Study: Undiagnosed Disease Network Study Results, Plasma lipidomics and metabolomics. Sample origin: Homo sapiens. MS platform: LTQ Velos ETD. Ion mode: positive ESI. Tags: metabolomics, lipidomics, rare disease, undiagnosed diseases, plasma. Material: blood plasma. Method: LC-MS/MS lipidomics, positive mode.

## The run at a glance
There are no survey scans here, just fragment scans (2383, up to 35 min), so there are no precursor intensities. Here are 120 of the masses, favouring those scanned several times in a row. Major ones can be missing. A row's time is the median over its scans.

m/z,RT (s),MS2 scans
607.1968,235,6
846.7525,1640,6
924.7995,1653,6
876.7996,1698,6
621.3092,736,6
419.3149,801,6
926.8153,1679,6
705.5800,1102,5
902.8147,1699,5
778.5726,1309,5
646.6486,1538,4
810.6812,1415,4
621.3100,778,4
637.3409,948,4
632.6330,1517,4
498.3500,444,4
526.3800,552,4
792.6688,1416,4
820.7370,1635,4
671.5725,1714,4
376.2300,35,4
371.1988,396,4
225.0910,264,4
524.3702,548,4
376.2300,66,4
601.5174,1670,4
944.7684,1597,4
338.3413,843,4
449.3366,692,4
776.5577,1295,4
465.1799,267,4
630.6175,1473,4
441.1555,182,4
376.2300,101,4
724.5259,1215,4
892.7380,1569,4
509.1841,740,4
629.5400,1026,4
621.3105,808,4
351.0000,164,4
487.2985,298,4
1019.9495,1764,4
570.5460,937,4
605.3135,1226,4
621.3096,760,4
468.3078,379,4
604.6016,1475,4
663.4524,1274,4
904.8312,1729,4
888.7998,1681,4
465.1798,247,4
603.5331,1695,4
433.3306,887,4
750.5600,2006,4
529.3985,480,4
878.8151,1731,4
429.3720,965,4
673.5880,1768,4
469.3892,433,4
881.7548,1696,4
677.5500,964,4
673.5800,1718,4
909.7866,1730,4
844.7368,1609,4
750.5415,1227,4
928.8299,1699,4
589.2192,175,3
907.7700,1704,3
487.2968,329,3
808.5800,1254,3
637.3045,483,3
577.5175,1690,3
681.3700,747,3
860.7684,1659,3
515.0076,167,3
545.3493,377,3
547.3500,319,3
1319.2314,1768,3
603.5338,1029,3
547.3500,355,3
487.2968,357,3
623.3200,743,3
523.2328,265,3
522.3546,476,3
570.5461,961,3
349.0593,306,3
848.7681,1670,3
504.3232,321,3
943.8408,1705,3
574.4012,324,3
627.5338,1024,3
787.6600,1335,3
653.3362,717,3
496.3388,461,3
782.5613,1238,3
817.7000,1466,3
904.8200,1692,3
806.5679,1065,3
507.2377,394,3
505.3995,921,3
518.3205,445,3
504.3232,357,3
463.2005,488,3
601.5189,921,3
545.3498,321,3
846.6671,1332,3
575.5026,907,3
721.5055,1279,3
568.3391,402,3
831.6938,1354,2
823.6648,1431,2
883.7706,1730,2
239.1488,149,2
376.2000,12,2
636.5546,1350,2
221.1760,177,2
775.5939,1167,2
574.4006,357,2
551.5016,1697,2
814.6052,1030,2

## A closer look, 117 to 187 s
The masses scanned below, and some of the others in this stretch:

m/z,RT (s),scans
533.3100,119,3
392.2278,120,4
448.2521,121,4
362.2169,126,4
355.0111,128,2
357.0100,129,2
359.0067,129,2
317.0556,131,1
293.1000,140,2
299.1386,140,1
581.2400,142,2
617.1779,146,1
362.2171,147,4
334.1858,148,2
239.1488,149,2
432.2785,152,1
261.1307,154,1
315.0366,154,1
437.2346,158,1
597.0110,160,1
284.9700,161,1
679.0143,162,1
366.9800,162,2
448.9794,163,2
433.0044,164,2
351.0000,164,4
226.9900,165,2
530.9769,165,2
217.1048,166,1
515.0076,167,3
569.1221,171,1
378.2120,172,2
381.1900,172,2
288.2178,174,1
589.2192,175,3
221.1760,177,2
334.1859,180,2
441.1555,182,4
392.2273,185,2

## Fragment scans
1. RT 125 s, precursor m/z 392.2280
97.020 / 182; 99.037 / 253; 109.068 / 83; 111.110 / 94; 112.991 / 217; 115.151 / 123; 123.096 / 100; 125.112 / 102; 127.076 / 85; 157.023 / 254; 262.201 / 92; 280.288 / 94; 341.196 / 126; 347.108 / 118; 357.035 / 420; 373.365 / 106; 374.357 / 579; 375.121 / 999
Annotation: Unknown.

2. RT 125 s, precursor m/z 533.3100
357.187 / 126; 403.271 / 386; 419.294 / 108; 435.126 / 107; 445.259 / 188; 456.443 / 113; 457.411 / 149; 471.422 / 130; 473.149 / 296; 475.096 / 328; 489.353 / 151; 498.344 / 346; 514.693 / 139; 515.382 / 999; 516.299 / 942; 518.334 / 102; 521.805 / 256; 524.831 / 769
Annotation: Tentative composition C30H45O8+. Much of the strong signal is not assigned to this ion.

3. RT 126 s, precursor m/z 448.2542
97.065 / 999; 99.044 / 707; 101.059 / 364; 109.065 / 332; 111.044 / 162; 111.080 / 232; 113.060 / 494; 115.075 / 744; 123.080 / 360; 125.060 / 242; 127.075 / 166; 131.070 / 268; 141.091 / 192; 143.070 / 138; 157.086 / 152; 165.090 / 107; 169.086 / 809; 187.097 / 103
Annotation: Tentative composition C21H38NO9+.
Peak assignments:
m/z 187.097 C9H15O4+
m/z 169.086 C9H13O3+
m/z 165.090 C10H13O2+
m/z 157.086 C8H13O3+
m/z 143.070 C7H11O3+
m/z 141.091 C8H13O2+
m/z 131.070 C6H11O3+
m/z 127.075 C7H11O2+
m/z 125.060 C7H9O2+
m/z 123.080 C8H11O+
m/z 115.075 C6H11O2+
m/z 113.060 C6H9O2+
m/z 111.080 C7H11O+
m/z 111.044 C6H7O2+
m/z 109.065 C7H9O+
m/z 101.059 C5H9O2+
m/z 99.044 C5H7O2+
m/z 97.065 C6H9O+

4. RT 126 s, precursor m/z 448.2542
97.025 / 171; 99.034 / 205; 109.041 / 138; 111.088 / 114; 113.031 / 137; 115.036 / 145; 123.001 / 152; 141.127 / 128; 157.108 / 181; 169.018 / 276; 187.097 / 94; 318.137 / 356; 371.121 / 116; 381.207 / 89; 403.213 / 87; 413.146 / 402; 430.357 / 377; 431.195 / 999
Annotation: Small ions: 157.108 C6H13N4O+, 141.127 C9H17O+.

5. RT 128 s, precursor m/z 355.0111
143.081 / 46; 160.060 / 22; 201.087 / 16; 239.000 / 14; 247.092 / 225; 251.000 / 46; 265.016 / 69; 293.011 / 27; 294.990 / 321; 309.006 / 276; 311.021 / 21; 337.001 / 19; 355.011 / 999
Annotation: Losses from the precursor: CH2O2 to 309.006, C2H4O2 to 294.990. Small ions: 143.081 C6H11N2O2+.

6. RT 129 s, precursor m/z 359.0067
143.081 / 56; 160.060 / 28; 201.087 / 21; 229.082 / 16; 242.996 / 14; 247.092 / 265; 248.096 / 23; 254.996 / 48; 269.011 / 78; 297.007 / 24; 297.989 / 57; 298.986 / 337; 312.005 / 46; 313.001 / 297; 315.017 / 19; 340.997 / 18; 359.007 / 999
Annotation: Losses from the precursor: CH2O2 to 313.001, C2H4O2 to 298.986. Small ions: 143.081 C6H11N2O2+.

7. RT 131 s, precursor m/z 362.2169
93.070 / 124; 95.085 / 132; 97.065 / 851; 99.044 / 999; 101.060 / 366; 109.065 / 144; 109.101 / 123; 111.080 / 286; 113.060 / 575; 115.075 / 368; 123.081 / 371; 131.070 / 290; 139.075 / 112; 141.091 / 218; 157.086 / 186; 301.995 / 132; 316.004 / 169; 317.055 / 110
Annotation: Ion C17H32NO7+, likely [M+NH4]+ of C17H28O7; structure open.
Peak assignments:
m/z 157.086 C8H13O3+
m/z 141.091 C8H13O2+
m/z 139.075 C8H11O2+
m/z 131.070 C6H11O3+
m/z 123.081 C8H11O+
m/z 115.075 C6H11O2+
m/z 113.060 C6H9O2+
m/z 111.080 C7H11O+
m/z 109.101 C8H13+
m/z 109.065 C7H9O+
m/z 101.060 C5H9O2+
m/z 99.044 C5H7O2+
m/z 97.065 C6H9O+
m/z 95.085 C7H11+
m/z 93.070 C7H9+

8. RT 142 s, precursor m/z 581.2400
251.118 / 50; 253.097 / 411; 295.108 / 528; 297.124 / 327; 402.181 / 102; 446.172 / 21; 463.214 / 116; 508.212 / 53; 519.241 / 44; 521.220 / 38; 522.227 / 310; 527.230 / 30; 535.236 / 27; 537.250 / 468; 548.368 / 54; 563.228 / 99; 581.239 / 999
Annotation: Ion C33H33N4O6+, likely [M+H]+ of C33H32N4O6; structure open.
Peak assignments:
m/z 581.239 C33H33N4O6+ precursor
m/z 563.228 C33H31N4O5+ (H2O lost)
m/z 537.250 C32H33N4O4+ (CO2 lost)
m/z 535.236 C32H31N4O4+ (CH2O2 lost)
m/z 527.230 C30H31N4O5+ (C3H2O lost)
m/z 508.212 C32H30NO5+ (CH3N3O lost)
m/z 463.214 C29H27N4O2+
m/z 402.181 C24H24N3O3+
m/z 297.124 C17H17N2O3+
m/z 295.108 C17H15N2O3+
m/z 253.097 C15H13N2O2+
m/z 251.118 C16H15N2O+

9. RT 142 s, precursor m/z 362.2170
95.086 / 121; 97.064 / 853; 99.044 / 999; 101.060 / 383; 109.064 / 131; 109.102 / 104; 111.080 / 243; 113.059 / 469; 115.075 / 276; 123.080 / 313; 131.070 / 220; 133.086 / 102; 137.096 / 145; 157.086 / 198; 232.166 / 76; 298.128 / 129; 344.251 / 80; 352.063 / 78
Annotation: Ion C17H32NO7+, likely [M+NH4]+ of C17H28O7; structure open.
Peak assignments:
m/z 157.086 C8H13O3+
m/z 137.096 C9H13O+
m/z 133.086 C6H13O3+
m/z 131.070 C6H11O3+
m/z 123.080 C8H11O+
m/z 115.075 C6H11O2+
m/z 113.059 C6H9O2+
m/z 111.080 C7H11O+
m/z 109.102 C8H13+
m/z 109.064 C7H9O+
m/z 101.060 C5H9O2+
m/z 99.044 C5H7O2+
m/z 97.064 C6H9O+
m/z 95.086 C7H11+

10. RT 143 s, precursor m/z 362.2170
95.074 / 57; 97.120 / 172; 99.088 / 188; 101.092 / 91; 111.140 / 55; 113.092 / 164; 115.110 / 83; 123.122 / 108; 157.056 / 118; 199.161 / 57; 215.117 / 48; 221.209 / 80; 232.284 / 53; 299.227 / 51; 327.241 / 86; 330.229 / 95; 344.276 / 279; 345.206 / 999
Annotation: Ion formula C17H32NO7+; adduct and structure open. A better scan would help confirm this.

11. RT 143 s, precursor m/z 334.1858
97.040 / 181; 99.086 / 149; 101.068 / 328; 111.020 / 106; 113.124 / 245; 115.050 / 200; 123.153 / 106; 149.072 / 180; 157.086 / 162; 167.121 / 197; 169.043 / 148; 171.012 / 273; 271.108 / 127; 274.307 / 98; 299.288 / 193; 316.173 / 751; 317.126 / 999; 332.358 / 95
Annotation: Small ions: 115.050 C4H7N2O2+.

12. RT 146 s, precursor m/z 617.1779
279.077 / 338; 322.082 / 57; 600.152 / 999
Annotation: Losses from the precursor: NH3 to 600.152. Formula candidates: C20H33N4O18+ 0.74. Assuming C20H33N4O18+: peaks explained: 600.152 C20H30N3O18+, 322.082 C17H12N3O4+, 279.077 C16H11N2O3+.

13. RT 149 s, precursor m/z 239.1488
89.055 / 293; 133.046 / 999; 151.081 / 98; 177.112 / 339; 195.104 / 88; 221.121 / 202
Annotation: Ion formula C10H23O6+; adduct and structure open. A better scan would help confirm this. Much of the strong signal is not assigned to this ion.

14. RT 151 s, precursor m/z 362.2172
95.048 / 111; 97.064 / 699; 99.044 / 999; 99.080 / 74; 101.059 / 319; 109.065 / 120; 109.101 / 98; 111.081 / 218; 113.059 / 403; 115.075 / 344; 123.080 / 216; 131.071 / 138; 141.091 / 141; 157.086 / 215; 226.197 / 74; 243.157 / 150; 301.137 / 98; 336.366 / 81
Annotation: Ion C17H32NO7+, likely [M+NH4]+ of C17H28O7; structure open.
Peak assignments:
m/z 157.086 C8H13O3+
m/z 141.091 C8H13O2+
m/z 131.071 C6H11O3+
m/z 123.080 C8H11O+
m/z 115.075 C6H11O2+
m/z 113.059 C6H9O2+
m/z 111.081 C7H11O+
m/z 109.101 C8H13+
m/z 109.065 C7H9O+
m/z 101.059 C5H9O2+
m/z 99.080 C6H11O+
m/z 99.044 C5H7O2+
m/z 97.064 C6H9O+
m/z 95.048 C6H7O+

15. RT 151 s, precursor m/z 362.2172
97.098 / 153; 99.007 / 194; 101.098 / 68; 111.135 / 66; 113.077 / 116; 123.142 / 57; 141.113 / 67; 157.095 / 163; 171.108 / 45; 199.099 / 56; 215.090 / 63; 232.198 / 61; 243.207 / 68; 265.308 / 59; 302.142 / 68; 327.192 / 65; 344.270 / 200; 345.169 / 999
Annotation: Ion formula C17H32NO7+; adduct and structure open. A better scan would help confirm this.

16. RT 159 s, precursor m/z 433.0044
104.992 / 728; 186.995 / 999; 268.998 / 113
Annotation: Probably not a sample metabolite as such: salt cluster ion, C10H15O10Na6+.

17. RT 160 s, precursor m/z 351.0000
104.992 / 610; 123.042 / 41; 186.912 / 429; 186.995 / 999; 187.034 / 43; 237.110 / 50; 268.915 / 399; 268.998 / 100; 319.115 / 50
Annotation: Probably not a sample metabolite as such: salt cluster ion, C8H12O8Na5+. A better scan would help confirm this.

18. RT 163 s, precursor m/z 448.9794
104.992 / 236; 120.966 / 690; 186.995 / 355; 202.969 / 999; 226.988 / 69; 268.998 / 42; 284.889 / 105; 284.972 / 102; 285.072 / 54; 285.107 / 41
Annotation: Likely inorganic or metal-containing ion.

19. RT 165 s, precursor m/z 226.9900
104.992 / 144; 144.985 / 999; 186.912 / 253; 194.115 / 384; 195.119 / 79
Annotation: Likely inorganic or metal-containing ion. A better scan would help confirm this.

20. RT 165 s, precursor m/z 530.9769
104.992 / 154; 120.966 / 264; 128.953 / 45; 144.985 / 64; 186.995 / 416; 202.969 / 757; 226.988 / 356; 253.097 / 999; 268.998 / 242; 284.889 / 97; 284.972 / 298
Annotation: Likely inorganic or metal-containing ion.

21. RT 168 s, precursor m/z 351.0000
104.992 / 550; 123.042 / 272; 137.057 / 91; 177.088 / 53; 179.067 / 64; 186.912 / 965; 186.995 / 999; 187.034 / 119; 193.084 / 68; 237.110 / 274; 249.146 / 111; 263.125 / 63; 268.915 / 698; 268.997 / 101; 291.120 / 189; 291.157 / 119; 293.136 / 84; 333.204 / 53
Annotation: Probably not a sample metabolite as such: salt cluster ion, C8H12O8Na5+. A better scan would help confirm this.

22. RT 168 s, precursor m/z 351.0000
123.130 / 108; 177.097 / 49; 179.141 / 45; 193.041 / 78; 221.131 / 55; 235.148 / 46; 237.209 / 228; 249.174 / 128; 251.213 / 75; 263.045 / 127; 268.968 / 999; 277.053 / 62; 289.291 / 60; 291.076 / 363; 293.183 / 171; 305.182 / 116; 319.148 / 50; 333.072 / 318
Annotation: Probably not a sample metabolite as such: salt cluster ion, C8H12O8Na5+. A better scan would help confirm this.

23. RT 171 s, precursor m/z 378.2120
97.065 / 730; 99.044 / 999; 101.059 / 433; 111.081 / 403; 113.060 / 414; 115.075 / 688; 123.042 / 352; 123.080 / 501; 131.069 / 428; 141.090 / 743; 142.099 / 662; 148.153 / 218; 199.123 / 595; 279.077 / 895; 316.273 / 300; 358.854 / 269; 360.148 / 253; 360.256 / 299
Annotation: Tentative composition C17H32NO8+. This spectrum alone may not be enough to confirm it.
Peak assignments:
m/z 141.090 C8H13O2+
m/z 131.069 C6H11O3+
m/z 123.080 C8H11O+
m/z 115.075 C6H11O2+
m/z 113.060 C6H9O2+
m/z 111.081 C7H11O+
m/z 101.059 C5H9O2+
m/z 99.044 C5H7O2+
m/z 97.065 C6H9O+

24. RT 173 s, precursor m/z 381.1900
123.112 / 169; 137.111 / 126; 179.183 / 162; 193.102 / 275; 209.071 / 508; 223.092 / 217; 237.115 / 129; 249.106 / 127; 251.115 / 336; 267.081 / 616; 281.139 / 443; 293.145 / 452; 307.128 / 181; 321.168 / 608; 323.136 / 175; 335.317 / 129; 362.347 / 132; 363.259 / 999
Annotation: Tentative composition C20H29O7+.

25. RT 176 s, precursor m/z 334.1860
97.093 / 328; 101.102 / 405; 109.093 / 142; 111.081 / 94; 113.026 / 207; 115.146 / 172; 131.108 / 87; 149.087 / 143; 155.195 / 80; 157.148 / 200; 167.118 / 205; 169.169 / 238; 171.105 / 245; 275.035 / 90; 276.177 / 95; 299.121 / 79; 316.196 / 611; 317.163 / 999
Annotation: Ion formula C15H28NO7+; adduct and structure open. A better scan would help confirm this.

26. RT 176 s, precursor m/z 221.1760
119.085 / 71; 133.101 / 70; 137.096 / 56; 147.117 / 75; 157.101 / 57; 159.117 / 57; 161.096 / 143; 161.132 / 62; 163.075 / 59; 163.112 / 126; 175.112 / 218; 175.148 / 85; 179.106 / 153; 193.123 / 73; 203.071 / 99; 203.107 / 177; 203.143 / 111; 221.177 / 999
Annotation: Small ions: 163.112 C11H15O+, 161.132 C12H17+, 147.117 C11H15+.

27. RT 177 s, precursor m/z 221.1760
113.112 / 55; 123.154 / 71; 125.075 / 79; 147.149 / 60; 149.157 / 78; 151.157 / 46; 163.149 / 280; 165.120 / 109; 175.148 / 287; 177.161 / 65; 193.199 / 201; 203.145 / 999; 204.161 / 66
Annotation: No annotation.

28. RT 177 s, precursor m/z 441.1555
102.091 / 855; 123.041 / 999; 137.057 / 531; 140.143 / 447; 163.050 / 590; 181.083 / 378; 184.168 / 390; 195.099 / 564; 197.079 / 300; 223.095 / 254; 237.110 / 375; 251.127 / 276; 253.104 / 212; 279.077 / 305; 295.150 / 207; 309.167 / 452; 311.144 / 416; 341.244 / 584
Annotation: Small ions: 140.143 C9H18N+, 102.091 C5H12NO+.

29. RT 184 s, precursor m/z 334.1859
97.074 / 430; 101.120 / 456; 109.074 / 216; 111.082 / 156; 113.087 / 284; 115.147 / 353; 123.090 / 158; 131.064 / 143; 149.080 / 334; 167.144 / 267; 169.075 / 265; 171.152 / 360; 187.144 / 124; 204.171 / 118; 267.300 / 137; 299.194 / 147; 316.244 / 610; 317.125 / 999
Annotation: Ion formula C15H28NO7+; adduct and structure open. A better scan would help confirm this.

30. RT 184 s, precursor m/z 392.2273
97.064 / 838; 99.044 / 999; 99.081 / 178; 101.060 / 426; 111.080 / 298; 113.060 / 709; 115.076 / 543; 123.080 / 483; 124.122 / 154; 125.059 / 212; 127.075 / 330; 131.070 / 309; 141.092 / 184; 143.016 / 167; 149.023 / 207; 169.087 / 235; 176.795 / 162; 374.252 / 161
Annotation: Tentative composition C18H34NO8+.
Peak assignments:
m/z 169.087 C9H13O3+
m/z 149.023 C8H5O3+
m/z 131.070 C6H11O3+
m/z 127.075 C7H11O2+
m/z 125.059 C7H9O2+
m/z 123.080 C8H11O+
m/z 115.076 C6H11O2+
m/z 113.060 C6H9O2+
m/z 111.080 C7H11O+
m/z 101.060 C5H9O2+
m/z 99.081 C6H11O+
m/z 99.044 C5H7O2+
m/z 97.064 C6H9O+

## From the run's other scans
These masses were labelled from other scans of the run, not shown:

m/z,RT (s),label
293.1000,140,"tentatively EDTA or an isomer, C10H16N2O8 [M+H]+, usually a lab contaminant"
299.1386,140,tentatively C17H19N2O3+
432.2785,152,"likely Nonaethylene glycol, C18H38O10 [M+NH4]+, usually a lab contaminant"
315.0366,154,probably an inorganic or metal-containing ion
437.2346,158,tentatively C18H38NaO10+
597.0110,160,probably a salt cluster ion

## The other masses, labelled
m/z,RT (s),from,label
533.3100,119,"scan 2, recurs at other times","tentatively C30H45O8+ (the spectrum may be mixed) (perhaps background, or a peak's tail)"
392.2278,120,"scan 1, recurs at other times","unknown (perhaps background, or a peak's tail)"
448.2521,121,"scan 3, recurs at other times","tentatively C21H38NO9+ (perhaps background, or a peak's tail)"
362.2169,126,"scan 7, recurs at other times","probably C17H28O7 [M+NH4]+ (perhaps background, or a peak's tail)"
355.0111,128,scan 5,unknown
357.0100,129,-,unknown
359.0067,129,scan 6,unknown
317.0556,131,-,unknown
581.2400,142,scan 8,probably C33H32N4O6 [M+H]+
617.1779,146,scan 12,unknown
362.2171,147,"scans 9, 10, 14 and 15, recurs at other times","probably C17H28O7 [M+NH4]+ (perhaps background, or a peak's tail)"
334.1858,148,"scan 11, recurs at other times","unknown (perhaps background, or a peak's tail)"
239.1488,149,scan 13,probably C10H23O6+ (the spectrum may be mixed)
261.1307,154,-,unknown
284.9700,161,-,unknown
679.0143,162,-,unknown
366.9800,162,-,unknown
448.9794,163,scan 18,probably an inorganic or metal-containing ion
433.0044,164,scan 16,probably a salt cluster ion
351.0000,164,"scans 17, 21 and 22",probably a salt cluster ion
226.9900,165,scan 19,probably an inorganic or metal-containing ion
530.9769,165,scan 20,probably an inorganic or metal-containing ion
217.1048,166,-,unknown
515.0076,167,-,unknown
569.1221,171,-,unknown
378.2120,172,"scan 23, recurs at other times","tentatively C17H32NO8+ (perhaps background, or a peak's tail)"
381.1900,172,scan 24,tentatively C20H29O7+
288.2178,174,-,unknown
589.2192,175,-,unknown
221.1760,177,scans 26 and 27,unknown
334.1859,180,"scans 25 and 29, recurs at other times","probably C15H28NO7+ (perhaps background, or a peak's tail)"
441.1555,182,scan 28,unknown
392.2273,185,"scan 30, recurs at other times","tentatively C18H34NO8+ (perhaps background, or a peak's tail)"